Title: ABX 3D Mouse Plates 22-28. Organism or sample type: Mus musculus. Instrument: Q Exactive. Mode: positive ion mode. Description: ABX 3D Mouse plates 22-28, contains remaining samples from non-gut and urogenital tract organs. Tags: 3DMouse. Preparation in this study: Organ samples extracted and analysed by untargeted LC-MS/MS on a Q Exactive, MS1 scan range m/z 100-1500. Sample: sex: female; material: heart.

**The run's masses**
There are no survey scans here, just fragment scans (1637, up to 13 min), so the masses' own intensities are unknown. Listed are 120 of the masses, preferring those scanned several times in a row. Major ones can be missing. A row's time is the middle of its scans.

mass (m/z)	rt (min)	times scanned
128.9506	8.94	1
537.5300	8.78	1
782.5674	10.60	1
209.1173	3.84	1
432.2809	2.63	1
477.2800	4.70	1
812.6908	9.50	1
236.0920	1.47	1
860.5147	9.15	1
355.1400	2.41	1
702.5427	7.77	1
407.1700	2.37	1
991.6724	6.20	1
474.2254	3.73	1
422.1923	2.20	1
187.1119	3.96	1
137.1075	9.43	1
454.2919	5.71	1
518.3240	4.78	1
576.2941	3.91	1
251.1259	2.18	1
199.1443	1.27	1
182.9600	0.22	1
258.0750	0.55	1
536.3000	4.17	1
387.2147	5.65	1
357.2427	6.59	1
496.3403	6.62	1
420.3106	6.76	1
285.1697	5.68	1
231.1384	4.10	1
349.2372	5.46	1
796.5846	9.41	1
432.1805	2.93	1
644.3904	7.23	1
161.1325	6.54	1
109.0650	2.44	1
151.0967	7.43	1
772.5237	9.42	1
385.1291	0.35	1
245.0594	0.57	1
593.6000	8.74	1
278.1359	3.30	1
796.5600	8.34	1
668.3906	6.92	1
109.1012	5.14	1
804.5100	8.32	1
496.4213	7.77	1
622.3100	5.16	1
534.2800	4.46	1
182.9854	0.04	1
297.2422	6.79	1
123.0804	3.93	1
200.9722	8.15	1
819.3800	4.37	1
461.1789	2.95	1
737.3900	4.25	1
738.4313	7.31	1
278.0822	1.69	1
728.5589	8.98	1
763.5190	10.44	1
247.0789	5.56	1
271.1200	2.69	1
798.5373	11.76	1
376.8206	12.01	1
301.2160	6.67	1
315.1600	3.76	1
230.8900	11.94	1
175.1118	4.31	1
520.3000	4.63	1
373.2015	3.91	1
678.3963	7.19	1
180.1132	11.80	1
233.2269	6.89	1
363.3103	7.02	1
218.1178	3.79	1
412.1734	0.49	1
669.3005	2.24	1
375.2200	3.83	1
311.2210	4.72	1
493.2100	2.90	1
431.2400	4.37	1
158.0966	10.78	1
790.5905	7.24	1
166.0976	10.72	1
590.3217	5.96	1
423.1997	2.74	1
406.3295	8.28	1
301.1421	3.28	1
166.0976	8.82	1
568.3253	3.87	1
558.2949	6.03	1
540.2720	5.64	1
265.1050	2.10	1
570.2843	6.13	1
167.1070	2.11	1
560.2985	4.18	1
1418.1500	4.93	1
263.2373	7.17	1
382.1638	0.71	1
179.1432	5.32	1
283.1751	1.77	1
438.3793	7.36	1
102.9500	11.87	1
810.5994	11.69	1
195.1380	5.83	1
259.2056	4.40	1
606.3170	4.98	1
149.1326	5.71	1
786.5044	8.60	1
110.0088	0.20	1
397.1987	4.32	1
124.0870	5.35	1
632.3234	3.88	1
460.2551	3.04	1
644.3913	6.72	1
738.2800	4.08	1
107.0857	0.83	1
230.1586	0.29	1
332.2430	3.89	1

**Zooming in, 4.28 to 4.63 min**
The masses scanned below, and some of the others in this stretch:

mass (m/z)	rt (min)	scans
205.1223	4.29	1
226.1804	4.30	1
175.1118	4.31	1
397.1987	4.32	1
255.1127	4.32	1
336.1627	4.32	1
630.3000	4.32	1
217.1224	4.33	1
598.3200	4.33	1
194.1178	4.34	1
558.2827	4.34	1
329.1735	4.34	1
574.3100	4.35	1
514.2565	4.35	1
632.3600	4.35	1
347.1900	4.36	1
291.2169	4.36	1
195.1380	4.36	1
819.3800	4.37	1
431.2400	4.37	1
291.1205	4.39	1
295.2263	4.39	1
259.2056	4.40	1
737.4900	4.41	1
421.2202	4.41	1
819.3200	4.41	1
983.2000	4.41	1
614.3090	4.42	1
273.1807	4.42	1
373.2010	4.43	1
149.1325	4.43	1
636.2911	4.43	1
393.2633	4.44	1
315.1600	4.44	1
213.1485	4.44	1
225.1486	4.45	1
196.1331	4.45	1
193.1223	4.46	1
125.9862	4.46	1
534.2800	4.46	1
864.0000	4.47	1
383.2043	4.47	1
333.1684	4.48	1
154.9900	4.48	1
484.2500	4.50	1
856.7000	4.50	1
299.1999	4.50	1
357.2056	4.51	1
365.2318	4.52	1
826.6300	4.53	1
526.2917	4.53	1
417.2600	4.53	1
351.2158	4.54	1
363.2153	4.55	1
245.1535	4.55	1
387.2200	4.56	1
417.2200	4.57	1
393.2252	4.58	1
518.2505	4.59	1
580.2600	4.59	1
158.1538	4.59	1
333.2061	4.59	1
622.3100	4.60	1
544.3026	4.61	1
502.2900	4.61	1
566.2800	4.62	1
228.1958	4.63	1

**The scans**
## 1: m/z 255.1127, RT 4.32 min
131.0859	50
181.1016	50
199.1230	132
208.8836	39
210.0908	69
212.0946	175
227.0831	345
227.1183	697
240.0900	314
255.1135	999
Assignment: C15H15N2O2+; most likely C15H14N2O2 as [M+H]+. No structure assigned. Estimated probability 0.89.
Annotated peaks:
- 255.1135 C15H15N2O2+ (precursor)
- 240.0900 C14H12N2O2+•
- 227.1183 C14H15N2O+
- 212.0946 C13H12N2O+•
- 210.0908 C14H12NO+
- 199.1230 C13H15N2+
- 181.1016 C14H13+
- 131.0859 C10H11+

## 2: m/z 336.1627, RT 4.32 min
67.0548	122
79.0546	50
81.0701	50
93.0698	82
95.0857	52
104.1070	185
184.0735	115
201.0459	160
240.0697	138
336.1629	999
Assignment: Tentative formulas, best first: C18H26NO3S+ 0.83. If right, neutral C18H25NO3S, [M+H]+. Assuming C18H26NO3S+: peaks explained: 240.0697 C11H14NO3S+, 104.1070 C5H14NO+, 95.0857 C7H11+, 93.0698 C7H9+, 81.0701 C6H9+, 79.0546 C6H7+, 67.0548 C5H7+. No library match.

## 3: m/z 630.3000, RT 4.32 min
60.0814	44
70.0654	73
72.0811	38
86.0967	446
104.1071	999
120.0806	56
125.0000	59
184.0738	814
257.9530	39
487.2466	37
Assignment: Low-mass fragments fit 120.0806 C8H10N+, 104.1071 C5H14NO+, 86.0967 C5H12N+, 70.0654 C4H8N+. Possible markers: 104.1071 (choline). No confident formula. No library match.

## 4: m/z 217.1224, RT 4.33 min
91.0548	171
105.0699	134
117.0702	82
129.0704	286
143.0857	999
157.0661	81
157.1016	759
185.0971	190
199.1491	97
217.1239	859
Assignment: Ion formula C14H17O2+; adduct and structure open. Estimated probability 0.98.
Annotated peaks:
- 217.1239 C14H17O2+ (precursor)
- 185.0971 C13H13O+
- 157.1016 C12H13+
- 143.0857 C11H11+
- 129.0704 C10H9+
- 117.0702 C9H9+
- 105.0699 C8H9+
- 91.0548 C7H7+

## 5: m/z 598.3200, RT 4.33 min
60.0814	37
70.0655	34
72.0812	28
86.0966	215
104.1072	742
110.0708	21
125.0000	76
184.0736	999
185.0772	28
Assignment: Low-mass fragments fit 104.1072 C5H14NO+, 86.0966 C5H12N+. Possible markers: 104.1072 (choline). No confident formula. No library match.

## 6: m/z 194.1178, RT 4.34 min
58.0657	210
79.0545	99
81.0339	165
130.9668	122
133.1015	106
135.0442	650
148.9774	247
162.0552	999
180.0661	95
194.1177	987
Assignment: C11H16NO2+; most likely C11H15NO2 as [M+H]+. No structure assigned.

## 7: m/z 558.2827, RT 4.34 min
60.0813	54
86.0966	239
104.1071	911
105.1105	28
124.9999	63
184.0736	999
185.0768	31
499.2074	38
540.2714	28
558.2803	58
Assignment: Tentative formulas, best first: C27H45NO9P+ 0.86. If right, neutral C27H44NO9P, [M+H]+. Assuming C27H45NO9P+: assigned ions: 184.0736 C5H15NO4P+, 124.9999 C2H6O4P+, 104.1071 C5H14NO+, 86.0966 C5H12N+, 60.0813 C3H10N+. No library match.

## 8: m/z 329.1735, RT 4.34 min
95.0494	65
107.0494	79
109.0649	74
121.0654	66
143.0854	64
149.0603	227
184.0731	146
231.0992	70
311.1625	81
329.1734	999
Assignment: Losses from the precursor: H2O to 311.1625. Low-mass fragments fit 143.0854 C11H11+, 121.0654 C8H9O+, 109.0649 C7H9O+, 107.0494 C7H7O+, 95.0494 C6H7O+. No confident formula. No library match.

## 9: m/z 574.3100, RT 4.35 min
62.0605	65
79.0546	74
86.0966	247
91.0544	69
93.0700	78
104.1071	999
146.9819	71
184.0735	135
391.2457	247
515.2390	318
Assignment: A weak lead: LPC 18:2;O2, C26H50NO9P, [M+Na]+. Estimated probability 0.76.
Annotated peaks:
- 515.2390 C23H41NaO9P+
- 391.2457 C21H36NaO5+
- 146.9819 C2H5NaO4P+
- 104.1071 C5H14NO+
- 93.0700 C7H9+
- 91.0544 C7H7+
- 86.0966 C5H12N+
- 79.0546 C6H7+
- 62.0605 C2H8NO+

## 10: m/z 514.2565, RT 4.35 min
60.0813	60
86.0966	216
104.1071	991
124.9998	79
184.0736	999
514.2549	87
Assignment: Tentative formulas, best first: C25H41NO8P+ 0.86; C30H37NNaO5+ 0.09. If right, neutral C25H40NO8P, [M+H]+. Assuming C25H41NO8P+: peaks explained: 184.0736 C5H15NO4P+, 124.9998 C2H6O4P+, 104.1071 C5H14NO+, 86.0966 C5H12N+, 60.0813 C3H10N+. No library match.

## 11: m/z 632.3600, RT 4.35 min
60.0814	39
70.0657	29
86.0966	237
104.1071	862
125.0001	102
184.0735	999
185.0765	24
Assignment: Best ion formula, uncertain: C31H55NO10P+.
Annotated peaks:
- 184.0735 C5H15NO4P+
- 125.0001 C2H6O4P+
- 104.1071 C5H14NO+
- 86.0966 C5H12N+

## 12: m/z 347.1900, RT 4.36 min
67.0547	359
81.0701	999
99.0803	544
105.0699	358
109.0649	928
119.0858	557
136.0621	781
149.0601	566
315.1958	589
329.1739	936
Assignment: Low-mass fragments fit 136.0621 C5H6N5+, 119.0858 C9H11+, 109.0649 C7H9O+, 105.0699 C8H9+, 81.0701 C6H9+, 67.0547 C5H7+. Possible markers: 136.0621 (protonated adenine). No confident formula. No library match.

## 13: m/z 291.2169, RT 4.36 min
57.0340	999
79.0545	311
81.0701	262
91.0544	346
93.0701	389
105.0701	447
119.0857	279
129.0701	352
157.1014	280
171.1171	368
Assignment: C15H31O5+; most likely C15H30O5 as [M+H]+. No structure assigned. A better scan would help confirm this. Estimated probability 0.89.
Annotated peaks:
- 157.1014 C12H13+
- 129.0701 C10H9+
- 119.0857 C9H11+
- 105.0701 C8H9+
- 93.0701 C7H9+
- 91.0544 C7H7+
- 81.0701 C6H9+
- 79.0545 C6H7+
- 57.0340 C3H5O+

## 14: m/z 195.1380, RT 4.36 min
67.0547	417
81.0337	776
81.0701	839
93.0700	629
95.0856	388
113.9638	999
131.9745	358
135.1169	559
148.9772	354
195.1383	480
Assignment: C12H19O2+; most likely C12H18O2 as [M+H]+. No structure assigned. Estimated probability 0.92.
Annotated peaks:
- 195.1383 C12H19O2+ (precursor)
- 135.1169 C10H15+
- 95.0856 C7H11+
- 93.0700 C7H9+
- 81.0701 C6H9+
- 81.0337 C5H5O+
- 67.0547 C5H7+

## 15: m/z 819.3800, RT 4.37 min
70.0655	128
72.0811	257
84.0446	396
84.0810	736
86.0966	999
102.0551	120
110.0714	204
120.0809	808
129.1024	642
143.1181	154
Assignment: Low-mass fragments fit 143.1181 C7H15N2O+, 129.1024 C6H13N2O+, 120.0809 C8H10N+, 110.0714 C5H8N3+, 102.0551 C4H8NO2+, 86.0966 C5H12N+, 84.0810 C5H10N+, 84.0446 C4H6NO+, 72.0811 C4H10N+, 70.0655 C4H8N+. Possible markers: 120.0809 (phenylalanine immonium), 110.0714 (histidine immonium), 86.0966 (leucine or isoleucine immonium). No confident formula. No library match.

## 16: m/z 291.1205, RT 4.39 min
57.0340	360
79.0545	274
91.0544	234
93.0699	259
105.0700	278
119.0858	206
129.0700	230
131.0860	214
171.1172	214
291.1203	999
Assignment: C14H20NaO5+; most likely C14H20O5 as [M+Na]+. No structure assigned. Estimated probability 0.82.
Annotated peaks:
- 291.1203 C14H20NaO5+ (precursor)
- 171.1172 C13H15+
- 131.0860 C10H11+
- 129.0700 C10H9+
- 119.0858 C9H11+
- 105.0700 C8H9+
- 93.0699 C7H9+
- 91.0544 C7H7+
- 79.0545 C6H7+
- 57.0340 C3H5O+

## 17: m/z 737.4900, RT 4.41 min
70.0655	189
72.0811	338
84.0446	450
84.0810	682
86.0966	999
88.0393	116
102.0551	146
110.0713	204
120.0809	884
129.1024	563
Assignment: Low-mass fragments fit 129.1024 C6H13N2O+, 120.0809 C8H10N+, 110.0713 C5H8N3+, 102.0551 C4H8NO2+, 88.0393 C3H6NO2+, 86.0966 C5H12N+, 84.0810 C5H10N+, 84.0446 C4H6NO+, 72.0811 C4H10N+, 70.0655 C4H8N+. Possible markers: 120.0809 (phenylalanine immonium), 110.0713 (histidine immonium), 84.0810 (lysine or pipecolate immonium). No confident formula. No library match.

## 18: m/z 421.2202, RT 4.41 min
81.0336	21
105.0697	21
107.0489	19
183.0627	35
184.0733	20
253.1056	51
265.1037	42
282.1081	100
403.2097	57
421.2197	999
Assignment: Best ion formula, uncertain: C21H34NaO7+. Estimated probability 0.57.
Annotated peaks:
- 421.2197 C21H34NaO7+ (precursor)
- 403.2097 C21H32NaO6+
- 253.1056 C11H18NaO5+
- 183.0627 C7H12NaO4+
- 107.0489 C7H7O+
- 105.0697 C8H9+
- 81.0336 C5H5O+

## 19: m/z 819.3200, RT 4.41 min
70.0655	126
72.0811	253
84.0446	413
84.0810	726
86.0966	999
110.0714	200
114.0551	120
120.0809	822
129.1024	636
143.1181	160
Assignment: Low-mass fragments fit 143.1181 C7H15N2O+, 129.1024 C6H13N2O+, 120.0809 C8H10N+, 114.0551 C5H8NO2+, 110.0714 C5H8N3+, 86.0966 C5H12N+, 84.0810 C5H10N+, 84.0446 C4H6NO+, 72.0811 C4H10N+, 70.0655 C4H8N+. Possible markers: 120.0809 (phenylalanine immonium), 110.0714 (histidine immonium), 84.0810 (lysine or pipecolate immonium). No confident formula. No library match.

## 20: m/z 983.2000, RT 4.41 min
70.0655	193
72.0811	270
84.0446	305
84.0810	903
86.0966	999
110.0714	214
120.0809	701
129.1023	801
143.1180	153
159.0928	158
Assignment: Low-mass fragments fit 143.1180 C7H15N2O+, 129.1023 C6H13N2O+, 120.0809 C8H10N+, 110.0714 C5H8N3+, 86.0966 C5H12N+, 84.0810 C5H10N+, 84.0446 C4H6NO+, 72.0811 C4H10N+, 70.0655 C4H8N+. Possible markers: 120.0809 (phenylalanine immonium), 110.0714 (histidine immonium), 86.0966 (leucine or isoleucine immonium). No confident formula. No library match.

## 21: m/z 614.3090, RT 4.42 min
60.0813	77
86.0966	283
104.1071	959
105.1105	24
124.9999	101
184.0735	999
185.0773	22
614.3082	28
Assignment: Best ion formula, uncertain: C30H49NO10P+. Estimated probability 0.90.
Annotated peaks:
- 614.3082 C30H49NO10P+ (precursor)
- 184.0735 C5H15NO4P+
- 124.9999 C2H6O4P+
- 104.1071 C5H14NO+
- 86.0966 C5H12N+
- 60.0813 C3H10N+

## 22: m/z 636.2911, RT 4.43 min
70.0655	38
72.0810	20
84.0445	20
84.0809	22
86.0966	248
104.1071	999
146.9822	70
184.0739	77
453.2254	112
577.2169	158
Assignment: Best ion formula, uncertain: C30H48NNaO10P+. Another ion of the same compound would help confirm this. Estimated probability 0.88.
Annotated peaks:
- 577.2169 C27H39NaO10P+
- 146.9822 C2H5NaO4P+
- 104.1071 C5H14NO+
- 86.0966 C5H12N+

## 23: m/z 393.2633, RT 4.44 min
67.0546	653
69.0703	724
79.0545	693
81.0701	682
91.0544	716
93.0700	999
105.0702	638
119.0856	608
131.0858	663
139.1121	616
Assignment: A weak lead: MG 20:5;O, C23H36O5, [M+H]+. Estimated probability 0.70.
Annotated peaks:
- 139.1121 C9H15O+
- 131.0858 C10H11+
- 119.0856 C9H11+
- 105.0702 C8H9+
- 93.0700 C7H9+
- 91.0544 C7H7+
- 81.0701 C6H9+
- 79.0545 C6H7+
- 69.0703 C5H9+
- 67.0546 C5H7+

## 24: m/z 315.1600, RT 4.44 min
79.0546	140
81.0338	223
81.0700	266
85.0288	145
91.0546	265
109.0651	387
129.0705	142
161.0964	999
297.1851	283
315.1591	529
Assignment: Ion formula C19H23O4+; adduct and structure open. Estimated probability 0.98.
Annotated peaks:
- 315.1591 C19H23O4+ (precursor)
- 161.0964 C11H13O+
- 129.0705 C10H9+
- 109.0651 C7H9O+
- 91.0546 C7H7+
- 85.0288 C4H5O2+
- 81.0700 C6H9+
- 81.0338 C5H5O+
- 79.0546 C6H7+

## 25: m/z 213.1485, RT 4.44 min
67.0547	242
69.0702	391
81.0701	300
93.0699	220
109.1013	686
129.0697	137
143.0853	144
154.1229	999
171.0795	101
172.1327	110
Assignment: Ion formula C12H21O3+; adduct and structure open. Estimated probability 0.99.
Annotated peaks:
- 143.0853 C11H11+
- 129.0697 C10H9+
- 109.1013 C8H13+
- 93.0699 C7H9+
- 81.0701 C6H9+
- 69.0702 C5H9+
- 67.0547 C5H7+

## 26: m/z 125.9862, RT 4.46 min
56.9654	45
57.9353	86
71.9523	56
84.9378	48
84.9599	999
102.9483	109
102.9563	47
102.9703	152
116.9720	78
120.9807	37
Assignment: Reads as inorganic or metal-containing ion. Estimated probability 0.80.

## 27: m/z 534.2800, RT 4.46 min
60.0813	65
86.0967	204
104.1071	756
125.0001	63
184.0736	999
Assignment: Low-mass fragments fit 104.1071 C5H14NO+, 86.0967 C5H12N+, 60.0813 C3H10N+. Possible markers: 104.1071 (choline). No confident formula. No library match.

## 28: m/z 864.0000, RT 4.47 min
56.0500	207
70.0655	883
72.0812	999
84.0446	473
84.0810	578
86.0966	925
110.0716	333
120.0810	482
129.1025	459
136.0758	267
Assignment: Low-mass fragments fit 136.0758 C8H10NO+, 129.1025 C6H13N2O+, 120.0810 C8H10N+, 110.0716 C5H8N3+, 86.0966 C5H12N+, 84.0810 C5H10N+, 84.0446 C4H6NO+, 72.0812 C4H10N+, 70.0655 C4H8N+, 56.0500 C3H6N+. Possible markers: 136.0758 (tyrosine immonium), 120.0810 (phenylalanine immonium), 110.0716 (histidine immonium). No confident formula. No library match.

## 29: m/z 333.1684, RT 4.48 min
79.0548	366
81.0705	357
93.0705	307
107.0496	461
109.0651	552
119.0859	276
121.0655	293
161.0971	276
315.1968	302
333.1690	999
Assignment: Best ion formula, uncertain: C19H25O5+. Another ion of the same compound would help confirm this. Estimated probability 0.87.
Annotated peaks:
- 333.1690 C19H25O5+ (precursor)
- 161.0971 C11H13O+
- 121.0655 C8H9O+
- 119.0859 C9H11+
- 109.0651 C7H9O+
- 107.0496 C7H7O+
- 93.0705 C7H9+
- 81.0705 C6H9+
- 79.0548 C6H7+

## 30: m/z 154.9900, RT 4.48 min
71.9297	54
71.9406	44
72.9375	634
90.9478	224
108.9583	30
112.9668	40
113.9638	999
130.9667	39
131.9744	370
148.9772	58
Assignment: Reads as inorganic or metal-containing ion. Estimated probability 0.80.

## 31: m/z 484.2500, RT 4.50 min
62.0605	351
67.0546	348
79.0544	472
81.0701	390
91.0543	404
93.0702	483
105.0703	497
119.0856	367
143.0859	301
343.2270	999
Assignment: Low-mass fragments fit 143.0859 C11H11+, 119.0856 C9H11+, 105.0703 C8H9+, 93.0702 C7H9+, 91.0543 C7H7+, 81.0701 C6H9+, 79.0544 C6H7+, 67.0546 C5H7+, 62.0605 C2H8NO+. Possible markers: 91.0543 (benzyl or tropylium). Tentative formulas, best first: C31H34NO4+ 0.21. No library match.

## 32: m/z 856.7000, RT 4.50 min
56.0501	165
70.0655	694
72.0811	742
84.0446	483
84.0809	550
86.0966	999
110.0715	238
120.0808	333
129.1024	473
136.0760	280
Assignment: Low-mass fragments fit 136.0760 C8H10NO+, 129.1024 C6H13N2O+, 120.0808 C8H10N+, 110.0715 C5H8N3+, 86.0966 C5H12N+, 84.0809 C5H10N+, 84.0446 C4H6NO+, 72.0811 C4H10N+, 70.0655 C4H8N+, 56.0501 C3H6N+. Possible markers: 136.0760 (tyrosine immonium), 120.0808 (phenylalanine immonium), 110.0715 (histidine immonium). No confident formula. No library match.

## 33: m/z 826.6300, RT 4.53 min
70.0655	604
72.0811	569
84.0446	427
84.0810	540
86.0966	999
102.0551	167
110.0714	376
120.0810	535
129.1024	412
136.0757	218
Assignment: Best ion formula, uncertain: C47H89NO8P+. This spectrum alone may not be enough to confirm it. Estimated probability 0.52.
Annotated peaks:
- 136.0757 C8H10NO+
- 120.0810 C8H10N+
- 102.0551 C4H8NO2+
- 86.0966 C5H12N+
- 84.0810 C5H10N+
- 84.0446 C4H6NO+
- 72.0811 C4H10N+
- 70.0655 C4H8N+

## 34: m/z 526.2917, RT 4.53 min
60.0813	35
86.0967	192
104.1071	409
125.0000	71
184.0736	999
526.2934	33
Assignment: Low-mass fragments fit 104.1071 C5H14NO+, 86.0967 C5H12N+. Possible markers: 104.1071 (choline). Tentative formulas, best first: C27H45NO7P+ 0.40. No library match.

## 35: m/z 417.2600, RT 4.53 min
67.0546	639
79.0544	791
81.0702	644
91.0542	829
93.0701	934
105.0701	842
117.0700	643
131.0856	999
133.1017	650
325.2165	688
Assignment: Low-mass fragments fit 133.1017 C10H13+, 131.0856 C10H11+, 117.0700 C9H9+, 105.0701 C8H9+, 93.0701 C7H9+, 91.0542 C7H7+, 81.0702 C6H9+, 79.0544 C6H7+, 67.0546 C5H7+. Possible markers: 91.0542 (benzyl or tropylium). No confident formula. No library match.

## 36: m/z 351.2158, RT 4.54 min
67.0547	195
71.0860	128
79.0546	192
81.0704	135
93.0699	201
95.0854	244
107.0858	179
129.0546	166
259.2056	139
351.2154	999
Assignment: Ion formula C20H31O5+; adduct and structure open. Estimated probability 0.99.
Annotated peaks:
- 351.2154 C20H31O5+ (precursor)
- 259.2056 C18H27O+
- 129.0546 C6H9O3+
- 107.0858 C8H11+
- 95.0854 C7H11+
- 93.0699 C7H9+
- 81.0704 C6H9+
- 79.0546 C6H7+
- 71.0860 C5H11+
- 67.0547 C5H7+

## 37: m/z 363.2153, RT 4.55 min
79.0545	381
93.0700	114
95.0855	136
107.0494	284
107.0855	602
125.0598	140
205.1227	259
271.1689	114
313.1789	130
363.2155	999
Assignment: Best ion formula, uncertain: C19H32NaO5+. This spectrum alone may not be enough to confirm it. Estimated probability 0.63.
Annotated peaks:
- 363.2155 C19H32NaO5+ (precursor)
- 271.1689 C18H23O2+
- 205.1227 C13H17O2+
- 125.0598 C7H9O2+
- 107.0855 C8H11+
- 107.0494 C7H7O+
- 95.0855 C7H11+
- 93.0700 C7H9+
- 79.0545 C6H7+

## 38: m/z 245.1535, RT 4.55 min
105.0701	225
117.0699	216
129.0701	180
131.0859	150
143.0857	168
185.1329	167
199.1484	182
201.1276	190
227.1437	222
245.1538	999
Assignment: Losses from the precursor: H2O to 227.1437, CH2O2 to 199.1484, C2H4O2 to 185.1329. Low-mass fragments fit 143.0857 C11H11+, 131.0859 C10H11+, 129.0701 C10H9+, 117.0699 C9H9+, 105.0701 C8H9+. No confident formula. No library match.

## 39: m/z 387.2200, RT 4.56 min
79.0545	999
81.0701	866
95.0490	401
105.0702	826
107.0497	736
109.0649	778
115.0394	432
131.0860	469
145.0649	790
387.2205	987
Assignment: Low-mass fragments fit 131.0860 C10H11+, 115.0394 C5H7O3+, 109.0649 C7H9O+, 107.0497 C7H7O+, 105.0702 C8H9+, 81.0701 C6H9+, 79.0545 C6H7+. Tentative formulas, best first: C23H32ClN2O+ 0.49. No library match.

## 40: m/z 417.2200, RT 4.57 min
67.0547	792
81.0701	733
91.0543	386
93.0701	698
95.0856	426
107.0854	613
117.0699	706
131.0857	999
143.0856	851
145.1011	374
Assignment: Tentative formulas, best first: C24H34O4P+ 0.79; C23H33N2O3S+ 0.11. If right, neutral C24H33O4P, [M+H]+. Assuming C24H34O4P+: assigned ions: 145.1011 C11H13+, 143.0856 C11H11+, 131.0857 C10H11+, 117.0699 C9H9+, 107.0854 C8H11+, 95.0856 C7H11+, 93.0701 C7H9+, 91.0543 C7H7+, 81.0701 C6H9+, 67.0547 C5H7+. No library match.

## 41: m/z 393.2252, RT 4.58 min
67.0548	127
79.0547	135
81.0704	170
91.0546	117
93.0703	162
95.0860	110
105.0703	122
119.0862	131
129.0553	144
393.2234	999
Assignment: Best ion formula, uncertain: C20H34NaO6+. Estimated probability 0.53.
Annotated peaks:
- 393.2234 C20H34NaO6+ (precursor)
- 129.0553 C6H9O3+
- 119.0862 C9H11+
- 105.0703 C8H9+
- 95.0860 C7H11+
- 93.0703 C7H9+
- 91.0546 C7H7+
- 81.0704 C6H9+
- 79.0547 C6H7+
- 67.0548 C5H7+

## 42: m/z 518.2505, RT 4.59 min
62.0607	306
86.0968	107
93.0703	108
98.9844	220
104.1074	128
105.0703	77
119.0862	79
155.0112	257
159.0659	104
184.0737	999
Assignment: Tentative formulas, best first: C24H41NO9P+ 0.57. If right, neutral C24H40NO9P, [M+H]+. Assuming C24H41NO9P+: peaks explained: 184.0737 C5H15NO4P+, 159.0659 C7H11O4+, 155.0112 C3H8O5P+, 119.0862 C9H11+, 105.0703 C8H9+, 104.1074 C5H14NO+, 98.9844 H4O4P+, 93.0703 C7H9+, 86.0968 C5H12N+, 62.0607 C2H8NO+. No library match.

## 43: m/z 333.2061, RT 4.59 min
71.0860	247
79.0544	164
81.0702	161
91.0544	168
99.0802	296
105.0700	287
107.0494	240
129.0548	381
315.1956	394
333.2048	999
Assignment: Ion formula C20H29O4+; adduct and structure open. Estimated probability 0.99.
Annotated peaks:
- 333.2048 C20H29O4+ (precursor)
- 315.1956 C20H27O3+
- 129.0548 C6H9O3+
- 107.0494 C7H7O+
- 105.0700 C8H9+
- 99.0802 C6H11O+
- 91.0544 C7H7+
- 81.0702 C6H9+
- 79.0544 C6H7+
- 71.0860 C5H11+

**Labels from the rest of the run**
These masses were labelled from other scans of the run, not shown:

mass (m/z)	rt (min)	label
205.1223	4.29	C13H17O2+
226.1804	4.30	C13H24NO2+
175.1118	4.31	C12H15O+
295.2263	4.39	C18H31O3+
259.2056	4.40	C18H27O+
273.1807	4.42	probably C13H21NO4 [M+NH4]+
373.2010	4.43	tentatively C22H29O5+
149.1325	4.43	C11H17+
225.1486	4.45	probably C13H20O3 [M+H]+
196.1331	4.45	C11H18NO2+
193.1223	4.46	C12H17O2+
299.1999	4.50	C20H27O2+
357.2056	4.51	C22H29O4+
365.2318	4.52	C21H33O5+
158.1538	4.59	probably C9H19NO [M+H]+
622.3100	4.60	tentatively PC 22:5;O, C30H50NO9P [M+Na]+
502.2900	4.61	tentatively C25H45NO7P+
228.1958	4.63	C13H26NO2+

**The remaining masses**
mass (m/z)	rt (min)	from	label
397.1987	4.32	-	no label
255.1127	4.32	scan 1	probably C15H14N2O2 [M+H]+
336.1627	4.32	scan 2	no label
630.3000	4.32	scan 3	no label
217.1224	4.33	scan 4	C14H17O2+
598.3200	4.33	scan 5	no label
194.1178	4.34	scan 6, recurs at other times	probably C11H15NO2 [M+H]+ (perhaps background, or a peak's tail)
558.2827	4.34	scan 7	no label
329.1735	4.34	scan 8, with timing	probably [M+K]+ of the molecule that gives 291.2169 (C15H30O5)
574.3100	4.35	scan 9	tentatively LPC 18:2;O2, C26H50NO9P [M+Na]+
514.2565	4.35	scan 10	no label
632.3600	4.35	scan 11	tentatively C31H55NO10P+
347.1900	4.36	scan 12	no label
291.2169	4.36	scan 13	probably C15H30O5 [M+H]+
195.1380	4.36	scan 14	probably C12H18O2 [M+H]+
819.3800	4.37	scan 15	no label
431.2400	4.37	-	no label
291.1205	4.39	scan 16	probably C14H20O5 [M+Na]+
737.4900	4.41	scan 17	no label
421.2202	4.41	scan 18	tentatively C21H34NaO7+
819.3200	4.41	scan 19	no label
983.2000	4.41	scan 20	no label
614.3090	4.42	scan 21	tentatively C30H49NO10P+
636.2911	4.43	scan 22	tentatively C30H48NNaO10P+
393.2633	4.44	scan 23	tentatively MG 20:5;O, C23H36O5 [M+H]+
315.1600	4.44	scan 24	C19H23O4+
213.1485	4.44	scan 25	C12H21O3+
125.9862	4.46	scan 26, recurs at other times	probably an inorganic or metal-containing ion (perhaps background, or a peak's tail)
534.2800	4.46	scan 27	no label
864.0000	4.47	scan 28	no label
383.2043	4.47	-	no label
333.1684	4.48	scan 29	tentatively C19H25O5+
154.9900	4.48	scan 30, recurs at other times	probably an inorganic or metal-containing ion (perhaps background, or a peak's tail)
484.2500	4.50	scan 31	no label
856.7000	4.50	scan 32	no label
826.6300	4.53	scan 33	tentatively C47H89NO8P+
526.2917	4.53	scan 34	no label
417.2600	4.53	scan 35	no label
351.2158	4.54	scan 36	C20H31O5+
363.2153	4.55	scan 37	tentatively C19H32NaO5+
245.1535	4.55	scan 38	no label
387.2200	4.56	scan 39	no label
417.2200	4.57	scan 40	no label
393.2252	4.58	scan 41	tentatively C20H34NaO6+
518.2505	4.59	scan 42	no label
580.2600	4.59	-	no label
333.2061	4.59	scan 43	C20H29O4+
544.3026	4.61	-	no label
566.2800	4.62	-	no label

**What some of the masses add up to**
- At 4.36 min, 2 masses probably come from one molecule, C15H30O5: 291.2169 [M+H]+ and 329.1735 [M+K]+.